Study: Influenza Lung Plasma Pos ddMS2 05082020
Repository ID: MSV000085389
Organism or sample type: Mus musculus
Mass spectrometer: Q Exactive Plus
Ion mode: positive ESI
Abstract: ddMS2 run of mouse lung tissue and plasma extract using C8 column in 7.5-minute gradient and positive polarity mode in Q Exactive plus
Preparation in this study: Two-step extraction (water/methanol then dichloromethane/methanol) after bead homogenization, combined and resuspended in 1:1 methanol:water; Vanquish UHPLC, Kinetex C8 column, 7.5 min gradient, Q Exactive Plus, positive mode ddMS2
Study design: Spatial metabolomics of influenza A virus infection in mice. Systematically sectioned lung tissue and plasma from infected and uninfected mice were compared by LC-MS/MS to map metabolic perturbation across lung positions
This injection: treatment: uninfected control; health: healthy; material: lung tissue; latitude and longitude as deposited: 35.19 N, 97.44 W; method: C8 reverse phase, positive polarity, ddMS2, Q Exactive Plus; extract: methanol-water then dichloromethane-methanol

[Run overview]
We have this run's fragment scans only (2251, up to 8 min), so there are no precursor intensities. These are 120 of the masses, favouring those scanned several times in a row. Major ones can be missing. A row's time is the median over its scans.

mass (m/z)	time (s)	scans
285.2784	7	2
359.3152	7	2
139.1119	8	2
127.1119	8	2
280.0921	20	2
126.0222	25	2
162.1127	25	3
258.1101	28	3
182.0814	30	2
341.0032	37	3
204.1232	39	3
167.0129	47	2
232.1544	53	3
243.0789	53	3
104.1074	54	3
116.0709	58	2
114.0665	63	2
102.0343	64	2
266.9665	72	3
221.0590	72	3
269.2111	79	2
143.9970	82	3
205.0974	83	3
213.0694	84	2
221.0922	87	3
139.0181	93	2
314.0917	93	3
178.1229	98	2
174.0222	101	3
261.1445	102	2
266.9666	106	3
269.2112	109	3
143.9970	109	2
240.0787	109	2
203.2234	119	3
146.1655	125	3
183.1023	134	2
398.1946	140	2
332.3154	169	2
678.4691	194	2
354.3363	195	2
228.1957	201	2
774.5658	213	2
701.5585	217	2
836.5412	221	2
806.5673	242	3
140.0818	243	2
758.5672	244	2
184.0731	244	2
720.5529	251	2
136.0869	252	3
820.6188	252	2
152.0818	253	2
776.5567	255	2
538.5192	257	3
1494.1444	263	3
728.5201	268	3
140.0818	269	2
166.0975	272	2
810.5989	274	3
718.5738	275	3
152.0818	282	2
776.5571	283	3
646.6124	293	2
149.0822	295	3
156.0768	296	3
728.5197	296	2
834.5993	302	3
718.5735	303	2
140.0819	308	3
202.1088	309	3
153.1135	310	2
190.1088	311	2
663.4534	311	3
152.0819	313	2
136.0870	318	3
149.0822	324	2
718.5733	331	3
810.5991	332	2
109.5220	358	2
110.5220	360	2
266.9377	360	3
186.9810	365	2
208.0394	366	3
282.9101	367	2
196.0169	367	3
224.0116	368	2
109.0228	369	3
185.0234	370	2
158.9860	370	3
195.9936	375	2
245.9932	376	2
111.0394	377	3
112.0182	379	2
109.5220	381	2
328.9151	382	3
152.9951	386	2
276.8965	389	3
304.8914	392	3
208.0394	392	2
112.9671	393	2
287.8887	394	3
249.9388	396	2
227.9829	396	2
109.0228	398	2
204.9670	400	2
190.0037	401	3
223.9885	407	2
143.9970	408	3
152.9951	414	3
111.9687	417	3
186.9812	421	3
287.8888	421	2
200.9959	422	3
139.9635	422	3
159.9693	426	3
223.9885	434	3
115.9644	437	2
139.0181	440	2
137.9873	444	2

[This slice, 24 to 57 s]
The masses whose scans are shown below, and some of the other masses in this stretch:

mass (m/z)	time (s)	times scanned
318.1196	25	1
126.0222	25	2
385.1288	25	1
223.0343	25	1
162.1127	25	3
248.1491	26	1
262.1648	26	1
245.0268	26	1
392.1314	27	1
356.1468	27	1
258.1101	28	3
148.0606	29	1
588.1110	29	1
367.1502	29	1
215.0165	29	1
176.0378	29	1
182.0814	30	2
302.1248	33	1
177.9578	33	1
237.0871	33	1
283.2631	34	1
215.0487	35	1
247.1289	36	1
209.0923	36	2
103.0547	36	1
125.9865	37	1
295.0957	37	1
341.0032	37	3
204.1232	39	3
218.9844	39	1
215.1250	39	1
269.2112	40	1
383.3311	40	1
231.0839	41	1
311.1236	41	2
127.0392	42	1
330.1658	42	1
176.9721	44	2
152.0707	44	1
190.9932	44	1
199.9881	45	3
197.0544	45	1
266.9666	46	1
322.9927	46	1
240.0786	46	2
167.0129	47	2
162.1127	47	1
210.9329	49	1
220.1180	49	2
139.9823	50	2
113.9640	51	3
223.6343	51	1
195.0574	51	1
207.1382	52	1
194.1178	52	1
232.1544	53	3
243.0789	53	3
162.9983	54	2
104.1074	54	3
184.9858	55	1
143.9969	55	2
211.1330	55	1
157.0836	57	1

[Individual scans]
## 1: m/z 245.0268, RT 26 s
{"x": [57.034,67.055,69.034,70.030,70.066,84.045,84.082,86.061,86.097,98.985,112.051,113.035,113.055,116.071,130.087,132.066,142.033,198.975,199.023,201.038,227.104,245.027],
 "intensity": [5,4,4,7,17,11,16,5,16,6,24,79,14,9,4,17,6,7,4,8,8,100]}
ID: Tentative formulas, best first: C5H13N2O5S2+ 0.10. Losses from the precursor: CO2 to 201.038. Fragments with one fitting formula: 113.035 C4H5N2O2+, 57.034 C3H5O+.

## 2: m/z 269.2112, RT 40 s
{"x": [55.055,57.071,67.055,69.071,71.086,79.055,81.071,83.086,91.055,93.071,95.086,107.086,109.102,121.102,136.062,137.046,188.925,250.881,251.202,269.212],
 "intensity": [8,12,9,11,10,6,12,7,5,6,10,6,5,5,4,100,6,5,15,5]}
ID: The ion is C16H29O3+. Some main peaks are unassigned, so the spectrum may be mixed.

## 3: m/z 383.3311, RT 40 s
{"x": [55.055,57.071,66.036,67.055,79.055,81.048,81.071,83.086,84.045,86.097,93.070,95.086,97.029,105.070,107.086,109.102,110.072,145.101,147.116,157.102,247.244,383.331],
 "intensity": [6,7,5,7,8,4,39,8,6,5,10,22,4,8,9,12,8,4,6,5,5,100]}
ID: Fragments with one fitting formula: 157.102 C12H13+, 110.072 C5H8N3+, 109.102 C8H13+, 107.086 C8H11+, 105.070 C8H9+, 97.029 C5H5O2+, 95.086 C7H11+, 93.070 C7H9+, 86.097 C5H12N+, 84.045 C4H6NO+, 83.086 C6H11+, 81.071 C6H9+, 79.055 C6H7+, 67.055 C5H7+, 57.071 C4H9+, 55.055 C4H7+.

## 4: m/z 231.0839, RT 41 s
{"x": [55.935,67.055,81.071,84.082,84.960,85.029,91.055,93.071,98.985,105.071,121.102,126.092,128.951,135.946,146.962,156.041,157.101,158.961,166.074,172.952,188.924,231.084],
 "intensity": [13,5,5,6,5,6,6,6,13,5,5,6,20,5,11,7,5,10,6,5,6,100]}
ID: Reads as inorganic or metal-containing ion. This scan alone may not settle the call.

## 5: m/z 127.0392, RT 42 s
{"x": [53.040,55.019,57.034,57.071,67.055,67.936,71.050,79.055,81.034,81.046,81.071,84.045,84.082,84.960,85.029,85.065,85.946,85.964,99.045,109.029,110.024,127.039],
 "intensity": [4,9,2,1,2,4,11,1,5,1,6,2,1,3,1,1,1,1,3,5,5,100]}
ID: Losses from the precursor: H2O to 109.029, CO to 99.045, CH2O2 to 81.034, C2H2O3 to 53.040. Fragments with one fitting formula: 109.029 C6H5O2+, 99.045 C5H7O2+, 85.029 C4H5O2+, 81.046 C4H5N2+, 81.034 C5H5O+, 79.055 C6H7+, 71.050 C4H7O+, 67.055 C5H7+, 57.034 C3H5O+, 55.019 C3H3O+, 53.040 C4H5+.

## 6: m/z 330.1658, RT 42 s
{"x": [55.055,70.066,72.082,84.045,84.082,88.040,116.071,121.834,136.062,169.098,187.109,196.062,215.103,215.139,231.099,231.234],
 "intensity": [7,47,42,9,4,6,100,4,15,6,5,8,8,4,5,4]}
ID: Likely Val-Asp-Pro, CC(C)C(N)C(=O)NC(CC(=O)O)C(=O)N1CCCC1C(=O)O or a close isomer (C14H23N3O6, [M+H]+). Class: Carboxylic acids and derivatives.
Assigned peaks: 55.055: C4H7+ | 70.066: C4H8N+ | 72.082: C4H10N+ | 84.045: C4H6NO+ | 84.082: C5H10N+ | 88.040: C3H6NO2+ | 116.071: C5H10NO2+ | 136.062: C4H10NO4+ | 169.098: C8H13N2O2+ | 187.109: C8H15N2O3+ | 196.062: C9H10NO4+ | 215.103: C9H15N2O4+ | 231.099: C9H15N2O5+ loss of C5H9NO

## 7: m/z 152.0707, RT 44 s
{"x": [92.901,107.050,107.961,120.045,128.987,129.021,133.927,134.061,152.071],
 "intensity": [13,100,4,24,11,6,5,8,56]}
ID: The ion is C8H10NO2+. This scan alone may not settle the call.
Assigned peaks: 107.050: C7H7O+ loss of CH3NO | 120.045: C7H6NO+ loss of CH4O | 134.061: C8H8NO+ loss of H2O | 152.071: C8H10NO2+ (precursor)

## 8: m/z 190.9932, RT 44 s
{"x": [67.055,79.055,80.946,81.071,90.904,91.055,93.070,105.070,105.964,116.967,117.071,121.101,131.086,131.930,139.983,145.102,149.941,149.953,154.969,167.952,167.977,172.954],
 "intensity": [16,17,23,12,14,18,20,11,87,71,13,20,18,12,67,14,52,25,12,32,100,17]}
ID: Reads as inorganic or metal-containing ion.

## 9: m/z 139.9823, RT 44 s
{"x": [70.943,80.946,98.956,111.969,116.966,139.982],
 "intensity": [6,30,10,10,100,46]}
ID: Reads as inorganic or metal-containing ion.

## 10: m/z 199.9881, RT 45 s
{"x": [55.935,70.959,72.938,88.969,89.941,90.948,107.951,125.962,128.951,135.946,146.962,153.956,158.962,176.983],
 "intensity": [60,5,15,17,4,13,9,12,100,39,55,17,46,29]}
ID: Reads as inorganic or metal-containing ion.

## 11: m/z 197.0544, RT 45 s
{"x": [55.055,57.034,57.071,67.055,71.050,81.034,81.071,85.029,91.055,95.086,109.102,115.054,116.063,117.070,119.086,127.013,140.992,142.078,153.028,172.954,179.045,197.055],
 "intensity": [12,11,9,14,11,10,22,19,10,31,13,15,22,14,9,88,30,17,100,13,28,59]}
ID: Losses from the precursor: H2O to 179.045, C4H8 to 140.992. Fragments with one fitting formula: 85.029 C4H5O2+, 71.050 C4H7O+, 57.034 C3H5O+.

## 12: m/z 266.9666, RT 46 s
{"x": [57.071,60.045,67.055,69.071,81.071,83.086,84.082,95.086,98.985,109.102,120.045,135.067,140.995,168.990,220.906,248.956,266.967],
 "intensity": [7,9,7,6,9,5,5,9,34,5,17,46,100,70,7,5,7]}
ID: [M+H]+ of C3H8O10P2; a weak lead is 2,3-Bisphosphoglyceric acid, O=C(O)C(COP(=O)(O)O)OP(=O)(O)O or something close to it.
Ranked candidates for C3H8O10P2 [M+H]+: 2,3-Bisphosphoglyceric acid, O=C(O)C(COP(=O)(O)O)OP(=O)(O)O, p=42% | 1,3-Bisphosphoglyceric acid, O=C(OP(=O)(O)O)C(O)COP(=O)(O)O, p=33% | phosphono 3-hydroxy-2-phosphonooxypropanoate, O=C(OP(=O)(O)O)C(CO)OP(=O)(O)O, p=8% | (1,2-dihydroxy-3-oxo-3-phosphonooxypropyl)phosphonic acid, O=C(OP(=O)(O)O)C(O)C(O)P(=O)(O)O, p=6% | not listed, p=11%
Assigned peaks: 98.985: H4O4P+ | 140.995: C2H6O5P+ | 168.990: C3H6O6P+ loss of H3PO4 | 266.967: C3H9O10P2+ (precursor)

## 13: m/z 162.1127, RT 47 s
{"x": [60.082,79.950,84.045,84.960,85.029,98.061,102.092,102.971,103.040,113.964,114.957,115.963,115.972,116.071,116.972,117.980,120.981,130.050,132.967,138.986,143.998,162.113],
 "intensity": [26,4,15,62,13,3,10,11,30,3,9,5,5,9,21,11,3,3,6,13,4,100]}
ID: The ion is C7H16NO3+.

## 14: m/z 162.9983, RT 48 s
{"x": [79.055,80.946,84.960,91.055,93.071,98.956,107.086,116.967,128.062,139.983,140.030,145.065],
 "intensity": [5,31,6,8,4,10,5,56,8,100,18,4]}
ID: Reads as inorganic or metal-containing ion. This scan alone may not settle the call.

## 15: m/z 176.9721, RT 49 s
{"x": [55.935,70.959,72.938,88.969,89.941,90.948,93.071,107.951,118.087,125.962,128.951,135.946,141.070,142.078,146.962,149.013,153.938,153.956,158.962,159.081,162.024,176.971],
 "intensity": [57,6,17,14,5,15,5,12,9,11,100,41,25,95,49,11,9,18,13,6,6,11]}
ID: Reads as inorganic or metal-containing ion.

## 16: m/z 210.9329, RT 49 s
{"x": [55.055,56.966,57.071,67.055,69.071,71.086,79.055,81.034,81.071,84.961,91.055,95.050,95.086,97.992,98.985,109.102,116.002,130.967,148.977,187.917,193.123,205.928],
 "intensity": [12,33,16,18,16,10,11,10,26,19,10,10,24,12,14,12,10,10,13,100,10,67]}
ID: Probably not a sample metabolite as such: iron adduct ion, FeC7H2NO2Na+. This scan alone may not settle the call.

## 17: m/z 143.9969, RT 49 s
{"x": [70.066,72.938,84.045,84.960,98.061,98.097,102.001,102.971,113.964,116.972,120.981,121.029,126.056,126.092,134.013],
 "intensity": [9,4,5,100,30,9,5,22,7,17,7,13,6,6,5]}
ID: Probably not a sample metabolite as such: calcium adduct ion, CaC4H5N2Na+. This scan alone may not settle the call.

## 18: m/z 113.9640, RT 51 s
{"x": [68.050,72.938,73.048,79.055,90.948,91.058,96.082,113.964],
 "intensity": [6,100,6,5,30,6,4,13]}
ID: Probably not a sample metabolite as such: iron adduct ion, FeC2H4NO+.

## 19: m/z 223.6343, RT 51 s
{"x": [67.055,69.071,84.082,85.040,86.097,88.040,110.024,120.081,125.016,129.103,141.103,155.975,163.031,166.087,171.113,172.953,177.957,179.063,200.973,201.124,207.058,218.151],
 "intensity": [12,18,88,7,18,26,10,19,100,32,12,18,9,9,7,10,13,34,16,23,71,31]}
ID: Not annotated.

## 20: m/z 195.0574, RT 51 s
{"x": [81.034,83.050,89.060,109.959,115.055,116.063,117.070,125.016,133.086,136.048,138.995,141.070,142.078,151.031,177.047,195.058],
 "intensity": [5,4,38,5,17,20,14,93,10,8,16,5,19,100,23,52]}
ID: Ion formula probably C11H12ClO+. May be an in-source fragment.
Assigned peaks: 81.034: C5H5O+ | 83.050: C5H7O+ | 115.055: C9H7+ loss of C2H5ClO | 116.063: C9H8+• | 117.070: C9H9+ loss of C2H3ClO | 125.016: C7H6Cl+ loss of C4H6O | 138.995: C7H4ClO+ loss of C4H8 | 141.070: C11H9+ | 142.078: C11H10+• | 151.031: C9H8Cl+ loss of C2H4O | 177.047: C11H10Cl+ loss of H2O | 195.058: C11H12ClO+ (precursor)

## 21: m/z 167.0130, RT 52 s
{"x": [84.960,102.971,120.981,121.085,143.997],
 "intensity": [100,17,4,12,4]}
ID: Reads as inorganic or metal-containing ion.

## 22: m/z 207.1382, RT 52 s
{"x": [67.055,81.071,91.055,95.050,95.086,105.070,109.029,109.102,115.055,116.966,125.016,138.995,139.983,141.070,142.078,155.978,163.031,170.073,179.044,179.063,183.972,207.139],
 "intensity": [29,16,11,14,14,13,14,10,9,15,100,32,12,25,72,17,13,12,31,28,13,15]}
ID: Ion formula probably C13H19O2+. The call may need more than this one scan.

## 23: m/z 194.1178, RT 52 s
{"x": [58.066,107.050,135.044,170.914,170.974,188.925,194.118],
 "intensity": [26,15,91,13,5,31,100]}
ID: [M]+ of C11H16NO2; a weak lead is (4-carboxyphenyl)methyl-trimethylazanium, C[N+](C)(C)Cc1ccc(C(=O)O)cc1 or something close to it.
Ranked candidates for C11H16NO2 [M]+: (4-carboxyphenyl)methyl-trimethylazanium, C[N+](C)(C)Cc1ccc(C(=O)O)cc1, p=45% | (3-carboxyphenyl)methyl-trimethylazanium, C[N+](C)(C)Cc1cccc(C(=O)O)c1, p=3% | not listed, p=52%
Assigned peaks: 58.066: C3H8N+ | 107.050: C7H7O+ loss of C4H9NO | 135.044: C8H7O2+ loss of C3H9N | 194.118: C11H16NO2+ (precursor)

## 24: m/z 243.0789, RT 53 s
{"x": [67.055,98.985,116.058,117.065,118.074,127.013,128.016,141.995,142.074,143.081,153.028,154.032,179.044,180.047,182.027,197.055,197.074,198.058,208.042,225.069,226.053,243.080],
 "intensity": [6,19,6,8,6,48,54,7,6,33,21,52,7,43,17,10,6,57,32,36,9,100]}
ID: Probably not a sample metabolite as such: iron adduct ion, FeC9H19N2O2+.

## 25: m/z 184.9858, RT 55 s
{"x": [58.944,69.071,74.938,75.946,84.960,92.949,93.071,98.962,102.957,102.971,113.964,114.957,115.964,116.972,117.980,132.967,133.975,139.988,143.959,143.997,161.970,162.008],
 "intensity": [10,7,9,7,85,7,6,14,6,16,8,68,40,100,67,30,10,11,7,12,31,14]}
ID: Reads as inorganic or metal-containing ion.

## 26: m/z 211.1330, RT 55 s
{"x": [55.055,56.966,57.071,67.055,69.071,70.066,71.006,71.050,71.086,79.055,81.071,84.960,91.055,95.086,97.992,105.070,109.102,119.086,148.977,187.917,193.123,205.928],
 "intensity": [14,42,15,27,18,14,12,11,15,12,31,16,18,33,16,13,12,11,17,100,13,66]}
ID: Losses from the precursor: H2O to 193.123. Fragments with one fitting formula: 119.086 C9H11+, 109.102 C8H13+, 105.070 C8H9+, 95.086 C7H11+, 91.055 C7H7+, 81.071 C6H9+, 79.055 C6H7+, 71.086 C5H11+, 71.050 C4H7O+, 69.071 C5H9+, 67.055 C5H7+, 57.071 C4H9+, 55.055 C4H7+.

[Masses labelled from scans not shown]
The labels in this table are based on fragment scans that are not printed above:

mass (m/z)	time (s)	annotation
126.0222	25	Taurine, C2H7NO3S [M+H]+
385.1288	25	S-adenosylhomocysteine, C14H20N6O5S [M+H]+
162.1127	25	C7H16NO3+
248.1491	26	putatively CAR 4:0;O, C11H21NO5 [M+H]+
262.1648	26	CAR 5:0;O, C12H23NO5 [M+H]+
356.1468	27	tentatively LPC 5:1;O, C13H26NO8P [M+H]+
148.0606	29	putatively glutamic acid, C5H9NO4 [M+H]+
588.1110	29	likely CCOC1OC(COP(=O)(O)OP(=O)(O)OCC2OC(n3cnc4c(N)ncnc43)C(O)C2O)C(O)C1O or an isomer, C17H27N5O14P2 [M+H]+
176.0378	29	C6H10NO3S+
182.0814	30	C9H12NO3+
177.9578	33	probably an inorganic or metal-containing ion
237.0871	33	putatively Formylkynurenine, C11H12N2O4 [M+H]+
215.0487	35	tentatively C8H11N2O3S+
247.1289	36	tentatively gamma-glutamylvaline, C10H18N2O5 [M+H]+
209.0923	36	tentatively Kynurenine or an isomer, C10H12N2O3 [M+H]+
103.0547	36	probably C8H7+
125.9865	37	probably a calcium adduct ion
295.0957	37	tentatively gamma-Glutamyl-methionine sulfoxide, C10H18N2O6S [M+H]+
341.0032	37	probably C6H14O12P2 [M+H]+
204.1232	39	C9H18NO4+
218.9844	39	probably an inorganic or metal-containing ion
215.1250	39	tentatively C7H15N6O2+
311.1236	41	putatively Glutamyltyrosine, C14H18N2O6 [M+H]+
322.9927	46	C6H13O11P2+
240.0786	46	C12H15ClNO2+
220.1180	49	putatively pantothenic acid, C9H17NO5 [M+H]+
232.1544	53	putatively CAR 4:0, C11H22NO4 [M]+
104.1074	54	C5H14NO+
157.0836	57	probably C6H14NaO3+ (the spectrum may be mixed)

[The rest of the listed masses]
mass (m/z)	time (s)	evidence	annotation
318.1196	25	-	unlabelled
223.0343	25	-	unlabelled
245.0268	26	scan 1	unlabelled
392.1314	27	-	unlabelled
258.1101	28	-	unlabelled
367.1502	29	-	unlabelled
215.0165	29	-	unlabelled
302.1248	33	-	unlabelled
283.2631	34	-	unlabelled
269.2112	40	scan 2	probably C16H29O3+ (the spectrum may be mixed)
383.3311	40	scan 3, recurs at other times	unlabelled (perhaps background, or a peak's tail)
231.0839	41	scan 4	probably an inorganic or metal-containing ion
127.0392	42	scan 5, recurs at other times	unlabelled (perhaps background, or a peak's tail)
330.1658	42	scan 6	likely Val-Asp-Pro or an isomer, C14H23N3O6 [M+H]+
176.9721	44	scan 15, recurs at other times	probably an inorganic or metal-containing ion (perhaps background, or a peak's tail)
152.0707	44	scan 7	probably C8H10NO2+
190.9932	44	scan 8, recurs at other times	probably an inorganic or metal-containing ion (perhaps background, or a peak's tail)
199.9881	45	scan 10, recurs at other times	probably an inorganic or metal-containing ion (perhaps background, or a peak's tail)
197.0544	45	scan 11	unlabelled
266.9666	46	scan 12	tentatively 2,3-Bisphosphoglyceric acid or an isomer, C3H8O10P2 [M+H]+
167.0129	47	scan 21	probably an inorganic or metal-containing ion
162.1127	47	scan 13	probably C7H16NO3+
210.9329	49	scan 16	probably an iron adduct ion
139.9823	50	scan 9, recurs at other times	probably an inorganic or metal-containing ion (perhaps background, or a peak's tail)
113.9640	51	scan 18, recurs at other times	probably an iron adduct ion (perhaps background, or a peak's tail)
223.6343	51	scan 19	unlabelled
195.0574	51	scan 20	tentatively C11H12ClO+
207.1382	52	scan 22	tentatively C13H19O2+
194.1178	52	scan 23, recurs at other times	tentatively (4-carboxyphenyl)methyl-trimethylazanium or an isomer, C11H16NO2 [M]+, usually a lab contaminant (perhaps background, or a peak's tail)
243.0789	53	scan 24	probably an iron adduct ion
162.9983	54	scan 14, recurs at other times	probably an inorganic or metal-containing ion (perhaps background, or a peak's tail)
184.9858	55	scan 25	probably an inorganic or metal-containing ion
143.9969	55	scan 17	probably a calcium adduct ion
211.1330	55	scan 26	unlabelled